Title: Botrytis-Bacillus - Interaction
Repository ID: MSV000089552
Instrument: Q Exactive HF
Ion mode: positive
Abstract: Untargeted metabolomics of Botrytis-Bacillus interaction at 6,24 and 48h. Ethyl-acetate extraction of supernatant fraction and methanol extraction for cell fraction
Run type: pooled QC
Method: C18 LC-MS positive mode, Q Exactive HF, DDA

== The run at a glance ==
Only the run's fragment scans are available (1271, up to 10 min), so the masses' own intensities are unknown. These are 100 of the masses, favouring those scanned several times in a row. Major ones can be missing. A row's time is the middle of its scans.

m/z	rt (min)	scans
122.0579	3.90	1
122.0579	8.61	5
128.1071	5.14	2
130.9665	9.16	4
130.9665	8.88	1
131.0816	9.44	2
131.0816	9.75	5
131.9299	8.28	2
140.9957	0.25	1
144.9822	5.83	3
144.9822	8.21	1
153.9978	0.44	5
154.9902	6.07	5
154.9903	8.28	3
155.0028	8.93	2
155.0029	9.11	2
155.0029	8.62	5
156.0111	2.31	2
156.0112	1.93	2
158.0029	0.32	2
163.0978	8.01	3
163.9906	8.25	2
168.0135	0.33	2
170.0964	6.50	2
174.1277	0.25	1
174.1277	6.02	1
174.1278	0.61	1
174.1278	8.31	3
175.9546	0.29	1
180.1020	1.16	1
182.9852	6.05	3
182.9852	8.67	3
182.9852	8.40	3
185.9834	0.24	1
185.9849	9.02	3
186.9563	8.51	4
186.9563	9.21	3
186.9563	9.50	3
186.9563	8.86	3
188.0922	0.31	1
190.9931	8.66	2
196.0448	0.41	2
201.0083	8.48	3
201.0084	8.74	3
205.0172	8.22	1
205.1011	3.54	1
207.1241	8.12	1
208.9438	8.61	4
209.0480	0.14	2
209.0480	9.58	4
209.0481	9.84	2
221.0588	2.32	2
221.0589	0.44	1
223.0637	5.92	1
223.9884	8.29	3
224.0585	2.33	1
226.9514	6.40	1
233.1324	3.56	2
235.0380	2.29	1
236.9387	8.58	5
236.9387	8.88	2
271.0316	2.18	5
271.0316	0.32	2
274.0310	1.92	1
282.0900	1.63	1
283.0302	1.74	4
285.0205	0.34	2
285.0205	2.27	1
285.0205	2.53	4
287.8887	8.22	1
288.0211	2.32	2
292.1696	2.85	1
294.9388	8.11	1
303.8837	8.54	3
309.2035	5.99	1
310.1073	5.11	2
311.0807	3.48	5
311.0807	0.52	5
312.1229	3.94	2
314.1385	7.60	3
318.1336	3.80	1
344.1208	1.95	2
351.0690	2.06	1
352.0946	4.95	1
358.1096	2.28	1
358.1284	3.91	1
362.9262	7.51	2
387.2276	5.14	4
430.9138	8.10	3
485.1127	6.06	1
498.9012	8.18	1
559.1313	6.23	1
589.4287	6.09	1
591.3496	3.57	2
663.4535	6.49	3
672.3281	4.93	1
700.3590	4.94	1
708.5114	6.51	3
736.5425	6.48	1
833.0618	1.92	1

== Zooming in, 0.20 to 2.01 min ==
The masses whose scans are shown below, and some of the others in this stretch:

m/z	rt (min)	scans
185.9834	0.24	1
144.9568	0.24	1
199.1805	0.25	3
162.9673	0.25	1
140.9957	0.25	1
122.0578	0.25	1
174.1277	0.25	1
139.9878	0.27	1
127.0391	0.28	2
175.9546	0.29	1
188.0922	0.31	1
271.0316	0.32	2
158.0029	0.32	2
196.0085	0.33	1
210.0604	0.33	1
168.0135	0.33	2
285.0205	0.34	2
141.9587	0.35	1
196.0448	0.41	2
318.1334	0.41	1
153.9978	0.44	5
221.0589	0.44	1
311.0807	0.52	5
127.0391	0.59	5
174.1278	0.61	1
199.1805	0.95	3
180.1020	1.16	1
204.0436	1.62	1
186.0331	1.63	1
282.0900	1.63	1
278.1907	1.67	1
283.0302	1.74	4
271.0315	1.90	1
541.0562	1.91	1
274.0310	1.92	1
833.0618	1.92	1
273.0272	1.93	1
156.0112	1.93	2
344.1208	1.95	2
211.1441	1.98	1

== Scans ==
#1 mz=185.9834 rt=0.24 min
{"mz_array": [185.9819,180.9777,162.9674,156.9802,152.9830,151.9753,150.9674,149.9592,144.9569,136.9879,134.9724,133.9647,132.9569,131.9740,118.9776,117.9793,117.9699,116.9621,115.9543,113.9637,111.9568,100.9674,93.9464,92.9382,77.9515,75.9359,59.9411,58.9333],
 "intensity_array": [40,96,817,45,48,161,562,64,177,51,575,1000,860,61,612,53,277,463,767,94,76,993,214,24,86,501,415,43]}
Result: Likely inorganic or metal-containing ion.

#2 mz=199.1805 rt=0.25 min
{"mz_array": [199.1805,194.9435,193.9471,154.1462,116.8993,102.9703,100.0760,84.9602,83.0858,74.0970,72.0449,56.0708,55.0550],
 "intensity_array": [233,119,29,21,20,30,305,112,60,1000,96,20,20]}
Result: Likely formula C11H22N2O ([M+H]+, ion C11H23N2O+).
Possible structures for C11H22N2O [M+H]+ (probability):
- 3-cyclohexyl-1,1-diethylurea, CCN(CC)C(=O)NC1CCCCC1, p=0.20
- other, p=0.80
Peak assignments:
- m/z 72.0449 C3H6NO+
- m/z 74.0970 C4H12N+
- m/z 83.0858 C6H11+
- m/z 100.0760 C5H10NO+
- m/z 199.1805 precursor

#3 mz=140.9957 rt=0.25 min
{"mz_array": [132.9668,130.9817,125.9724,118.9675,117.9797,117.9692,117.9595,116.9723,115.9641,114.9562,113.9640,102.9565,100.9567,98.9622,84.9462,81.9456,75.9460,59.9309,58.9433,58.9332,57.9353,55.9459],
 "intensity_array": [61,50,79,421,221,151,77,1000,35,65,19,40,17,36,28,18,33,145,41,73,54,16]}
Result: Likely inorganic or metal-containing ion.

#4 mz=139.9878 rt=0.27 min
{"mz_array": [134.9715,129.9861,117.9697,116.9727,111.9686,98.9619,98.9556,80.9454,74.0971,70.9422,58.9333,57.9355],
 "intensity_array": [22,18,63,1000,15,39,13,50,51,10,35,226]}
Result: Likely inorganic or metal-containing ion.

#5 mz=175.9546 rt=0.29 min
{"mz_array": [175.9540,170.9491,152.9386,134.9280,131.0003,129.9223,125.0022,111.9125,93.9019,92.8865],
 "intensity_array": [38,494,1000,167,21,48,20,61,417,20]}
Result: Likely inorganic or metal-containing ion.

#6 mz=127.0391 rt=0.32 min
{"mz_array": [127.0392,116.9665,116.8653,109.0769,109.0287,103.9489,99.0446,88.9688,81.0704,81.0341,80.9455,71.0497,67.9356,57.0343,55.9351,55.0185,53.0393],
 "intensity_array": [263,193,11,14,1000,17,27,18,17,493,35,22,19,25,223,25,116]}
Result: The ion is C6H7O3+.
Peak assignments:
- m/z 53.0393 C4H5+
- m/z 81.0341 C5H5O+
- m/z 109.0287 C6H5O2+
- m/z 127.0392 precursor

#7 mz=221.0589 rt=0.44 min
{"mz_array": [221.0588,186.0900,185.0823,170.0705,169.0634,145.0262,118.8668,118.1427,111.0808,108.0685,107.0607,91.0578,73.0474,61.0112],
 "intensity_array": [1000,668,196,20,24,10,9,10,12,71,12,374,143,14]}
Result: Likely formula C10H9ClN4 ([M+H]+, ion C10H10ClN4+).
Possible structures for C10H9ClN4 [M+H]+ (probability):
- Nc1ccc(Nc2nccc(Cl)n2)cc1 (in silico), p=0.17
- 4-N-(5-chloropyrimidin-2-yl)benzene-1,4-diamine, Nc1ccc(Nc2ncc(Cl)cn2)cc1, p=0.12
- other, p=0.71
Peak assignments:
- m/z 108.0685 C6H8N2+•
- m/z 185.0823 C10H9N4+
- m/z 186.0900 C10H10N4+•
- m/z 221.0588 precursor

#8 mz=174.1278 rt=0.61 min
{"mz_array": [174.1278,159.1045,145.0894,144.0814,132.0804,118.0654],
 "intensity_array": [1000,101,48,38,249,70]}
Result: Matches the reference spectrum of 2,2,4-Trimethyl-1,2-dihydroquinoline. Formula C12H15N, ion [M+H]+, structure CC1=CC(C)(C)Nc2ccccc21. Class: Organoheterocyclic compounds > Quinolines and derivatives.
Peak assignments:
- m/z 118.0654 C8H8N+
- m/z 132.0804 C9H10N+
- m/z 144.0814 C10H10N+
- m/z 145.0894 C10H11N+•
- m/z 159.1045 C11H13N+•
- m/z 174.1278 precursor

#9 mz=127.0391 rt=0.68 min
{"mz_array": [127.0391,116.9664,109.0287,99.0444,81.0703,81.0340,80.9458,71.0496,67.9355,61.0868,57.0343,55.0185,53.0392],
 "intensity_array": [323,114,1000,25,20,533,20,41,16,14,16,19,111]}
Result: The ion is C6H7O3+.
Peak assignments:
- m/z 53.0392 C4H5+
- m/z 71.0496 C4H7O+
- m/z 81.0340 C5H5O+
- m/z 109.0287 C6H5O2+
- m/z 127.0391 precursor

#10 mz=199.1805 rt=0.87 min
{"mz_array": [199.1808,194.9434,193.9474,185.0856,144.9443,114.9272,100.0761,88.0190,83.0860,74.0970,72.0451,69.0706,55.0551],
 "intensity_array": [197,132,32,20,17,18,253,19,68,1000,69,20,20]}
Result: Likely formula C11H22N2O ([M+H]+, ion C11H23N2O+). Class: Organic carbonic acids and derivatives.
Possible structures for C11H22N2O [M+H]+ (probability):
- 3-cyclohexyl-1,1-diethylurea, CCN(CC)C(=O)NC1CCCCC1, p=0.20
- other, p=0.80
Peak assignments:
- m/z 72.0451 C3H6NO+
- m/z 74.0970 C4H12N+
- m/z 83.0860 C6H11+
- m/z 100.0761 C5H10NO+
- m/z 199.1808 precursor

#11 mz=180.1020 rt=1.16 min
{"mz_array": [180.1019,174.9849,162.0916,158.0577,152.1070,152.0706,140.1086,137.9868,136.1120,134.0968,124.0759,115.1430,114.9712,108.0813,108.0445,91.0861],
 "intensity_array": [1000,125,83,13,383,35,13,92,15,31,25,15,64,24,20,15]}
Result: Likely formula C10H13NO2 ([M+H]+, ion C10H14NO2+).
Peak assignments:
- m/z 108.0445 C6H6NO+
- m/z 108.0813 C7H10N+
- m/z 124.0759 C7H10NO+
- m/z 134.0968 C9H12N+
- m/z 152.0706 C8H10NO2+
- m/z 152.1070 C9H14NO+
- m/z 162.0916 C10H12NO+
- m/z 180.1019 precursor

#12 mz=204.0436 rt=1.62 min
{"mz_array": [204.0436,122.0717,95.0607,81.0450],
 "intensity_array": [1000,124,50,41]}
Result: Likely formula C6H9N3O3S ([M+H]+, ion C6H10N3O3S+).
Peak assignments:
- m/z 81.0450 C4H5N2+
- m/z 95.0607 C5H7N2+
- m/z 122.0717 C6H8N3+
- m/z 204.0436 precursor

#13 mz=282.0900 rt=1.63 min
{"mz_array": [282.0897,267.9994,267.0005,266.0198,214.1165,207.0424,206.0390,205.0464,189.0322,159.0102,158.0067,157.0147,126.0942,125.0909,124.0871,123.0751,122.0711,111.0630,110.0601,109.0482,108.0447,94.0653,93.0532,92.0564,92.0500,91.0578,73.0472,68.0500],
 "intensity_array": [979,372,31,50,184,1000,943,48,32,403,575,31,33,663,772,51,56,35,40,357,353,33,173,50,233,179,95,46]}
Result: Fragments with one fitting formula: 124.0871 C6H10N3+, 122.0711 C6H8N3+, 108.0447 C6H6NO+, 92.0500 C6H6N+. No formula scored well. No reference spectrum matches.

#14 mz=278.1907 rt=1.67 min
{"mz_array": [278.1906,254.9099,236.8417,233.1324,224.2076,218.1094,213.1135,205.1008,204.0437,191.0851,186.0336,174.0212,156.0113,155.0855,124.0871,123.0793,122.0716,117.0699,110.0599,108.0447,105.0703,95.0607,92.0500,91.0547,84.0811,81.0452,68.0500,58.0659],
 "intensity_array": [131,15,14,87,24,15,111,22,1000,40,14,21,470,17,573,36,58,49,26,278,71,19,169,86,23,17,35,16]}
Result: The ion is C20H24N+. Much of the strong signal is not assigned to this ion.

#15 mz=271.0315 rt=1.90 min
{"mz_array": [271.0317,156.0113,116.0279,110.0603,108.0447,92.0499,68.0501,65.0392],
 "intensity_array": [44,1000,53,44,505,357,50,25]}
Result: sulfamethizole, C9H10N4O2S2, [M+H]+, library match (level 2). SMILES Cc1nnc(NS(=O)(=O)c2ccc(N)cc2)s1.
Peak assignments:
- m/z 65.0392 C5H5+
- m/z 68.0501 C4H6N+
- m/z 92.0499 C6H6N+ from *c1ccc(N)cc1
- m/z 108.0447 C6H6NO+
- m/z 110.0603 C6H8NO+
- m/z 116.0279 C3H6N3S+
- m/z 156.0113 C6H6NO2S+ from *S(=O)(=O)c1ccc(N)cc1
- m/z 271.0317 precursor

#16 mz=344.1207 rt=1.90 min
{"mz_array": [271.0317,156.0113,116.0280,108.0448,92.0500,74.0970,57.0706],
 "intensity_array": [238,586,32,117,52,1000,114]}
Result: Fragments with one fitting formula: 108.0448 C6H6NO+, 92.0500 C6H6N+. No formula scored well. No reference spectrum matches.

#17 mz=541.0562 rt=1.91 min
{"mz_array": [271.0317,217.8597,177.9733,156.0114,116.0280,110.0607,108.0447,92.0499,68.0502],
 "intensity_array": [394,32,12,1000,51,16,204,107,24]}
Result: Elutes with scan 15, and together they fit one molecule, C9H10N4O2S2, as [M+H]+ there and [2M+H]+ here. Without that clue: Fragments with one fitting formula: 108.0447 C6H6NO+, 92.0499 C6H6N+. No formula scored well. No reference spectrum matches.

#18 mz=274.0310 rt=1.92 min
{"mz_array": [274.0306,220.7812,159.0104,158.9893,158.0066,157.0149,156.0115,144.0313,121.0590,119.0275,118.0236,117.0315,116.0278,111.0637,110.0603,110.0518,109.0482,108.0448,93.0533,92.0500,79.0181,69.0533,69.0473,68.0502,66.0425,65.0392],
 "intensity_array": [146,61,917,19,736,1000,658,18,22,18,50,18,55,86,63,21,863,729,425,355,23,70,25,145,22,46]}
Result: Fragments with one fitting formula: 108.0448 C6H6NO+, 92.0500 C6H6N+. No formula scored well. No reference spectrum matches.

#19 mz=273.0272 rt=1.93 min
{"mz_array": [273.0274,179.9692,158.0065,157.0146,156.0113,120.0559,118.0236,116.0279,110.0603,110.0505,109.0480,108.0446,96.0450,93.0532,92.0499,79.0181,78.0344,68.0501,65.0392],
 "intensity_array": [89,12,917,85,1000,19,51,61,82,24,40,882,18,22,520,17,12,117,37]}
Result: Fragments with one fitting formula: 110.0603 C6H8NO+, 108.0446 C6H6NO+, 92.0499 C6H6N+. No formula scored well. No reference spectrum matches.

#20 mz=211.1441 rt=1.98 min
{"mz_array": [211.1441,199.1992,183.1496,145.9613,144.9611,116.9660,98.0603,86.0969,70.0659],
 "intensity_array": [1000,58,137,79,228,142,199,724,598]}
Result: Likely Cyclo(proline-leucine), CC(C)CC1NC(=O)C2CCCN2C1=O or a close isomer (C11H18N2O2, [M+H]+). Class: Carboxylic acids and derivatives.
Possible structures for C11H18N2O2 [M+H]+ (probability):
- Cyclo(proline-leucine), CC(C)CC1NC(=O)C2CCCN2C1=O, p=0.40
- other, p=0.60
Peak assignments:
- m/z 70.0659 C4H8N+
- m/z 86.0969 C5H12N+
- m/z 98.0603 C5H8NO+
- m/z 183.1496 C10H19N2O+
- m/z 211.1441 precursor

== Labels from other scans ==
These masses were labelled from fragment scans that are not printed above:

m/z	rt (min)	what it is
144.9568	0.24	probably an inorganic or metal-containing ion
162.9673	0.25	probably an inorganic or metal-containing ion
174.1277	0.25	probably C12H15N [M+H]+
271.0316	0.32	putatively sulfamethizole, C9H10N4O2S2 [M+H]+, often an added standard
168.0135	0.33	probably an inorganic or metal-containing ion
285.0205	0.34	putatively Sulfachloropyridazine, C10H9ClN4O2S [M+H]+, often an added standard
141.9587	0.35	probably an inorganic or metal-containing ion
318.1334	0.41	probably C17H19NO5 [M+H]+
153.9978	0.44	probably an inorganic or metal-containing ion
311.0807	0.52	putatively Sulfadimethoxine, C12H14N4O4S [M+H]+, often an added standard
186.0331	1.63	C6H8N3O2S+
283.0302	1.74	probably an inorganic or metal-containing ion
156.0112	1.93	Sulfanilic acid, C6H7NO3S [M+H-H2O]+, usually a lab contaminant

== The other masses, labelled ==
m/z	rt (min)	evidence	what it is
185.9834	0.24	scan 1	probably an inorganic or metal-containing ion
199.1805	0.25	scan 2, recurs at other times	probably C11H22N2O [M+H]+ (perhaps background, or a peak's tail)
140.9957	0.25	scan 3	probably an inorganic or metal-containing ion
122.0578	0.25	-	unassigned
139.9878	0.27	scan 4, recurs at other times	probably an inorganic or metal-containing ion (perhaps background, or a peak's tail)
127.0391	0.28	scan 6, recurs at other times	C6H7O3+ (perhaps background, or a peak's tail)
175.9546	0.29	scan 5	probably an inorganic or metal-containing ion
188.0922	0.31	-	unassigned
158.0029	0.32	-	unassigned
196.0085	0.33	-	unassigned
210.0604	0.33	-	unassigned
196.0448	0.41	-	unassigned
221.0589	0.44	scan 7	probably C10H9ClN4 [M+H]+
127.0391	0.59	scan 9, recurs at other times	C6H7O3+ (perhaps background, or a peak's tail)
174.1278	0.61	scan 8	putatively 2,2,4-Trimethyl-1,2-dihydroquinoline, C12H15N [M+H]+, usually a lab contaminant
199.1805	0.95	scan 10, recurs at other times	probably C11H22N2O [M+H]+ (perhaps background, or a peak's tail)
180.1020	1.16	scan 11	probably C10H13NO2 [M+H]+
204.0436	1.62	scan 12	probably C6H9N3O3S [M+H]+
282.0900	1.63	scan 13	unassigned
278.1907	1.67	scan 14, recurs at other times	probably C20H24N+ (the spectrum may be mixed) (perhaps background, or a peak's tail)
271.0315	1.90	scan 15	putatively sulfamethizole, C9H10N4O2S2 [M+H]+, often an added standard
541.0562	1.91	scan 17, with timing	probably [2M+H]+ of the molecule that gives 271.0315 (putatively sulfamethizole), often an added standard
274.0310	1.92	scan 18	unassigned
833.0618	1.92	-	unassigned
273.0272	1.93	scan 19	unassigned
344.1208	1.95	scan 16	unassigned
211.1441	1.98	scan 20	likely Cyclo(proline-leucine) or an isomer, C11H18N2O2 [M+H]+

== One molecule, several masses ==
- At 1.90 min, 2 masses probably come from one molecule, putatively sulfamethizole (C9H10N4O2S2), often an added standard: 271.0315 [M+H]+ and 541.0562 [2M+H]+.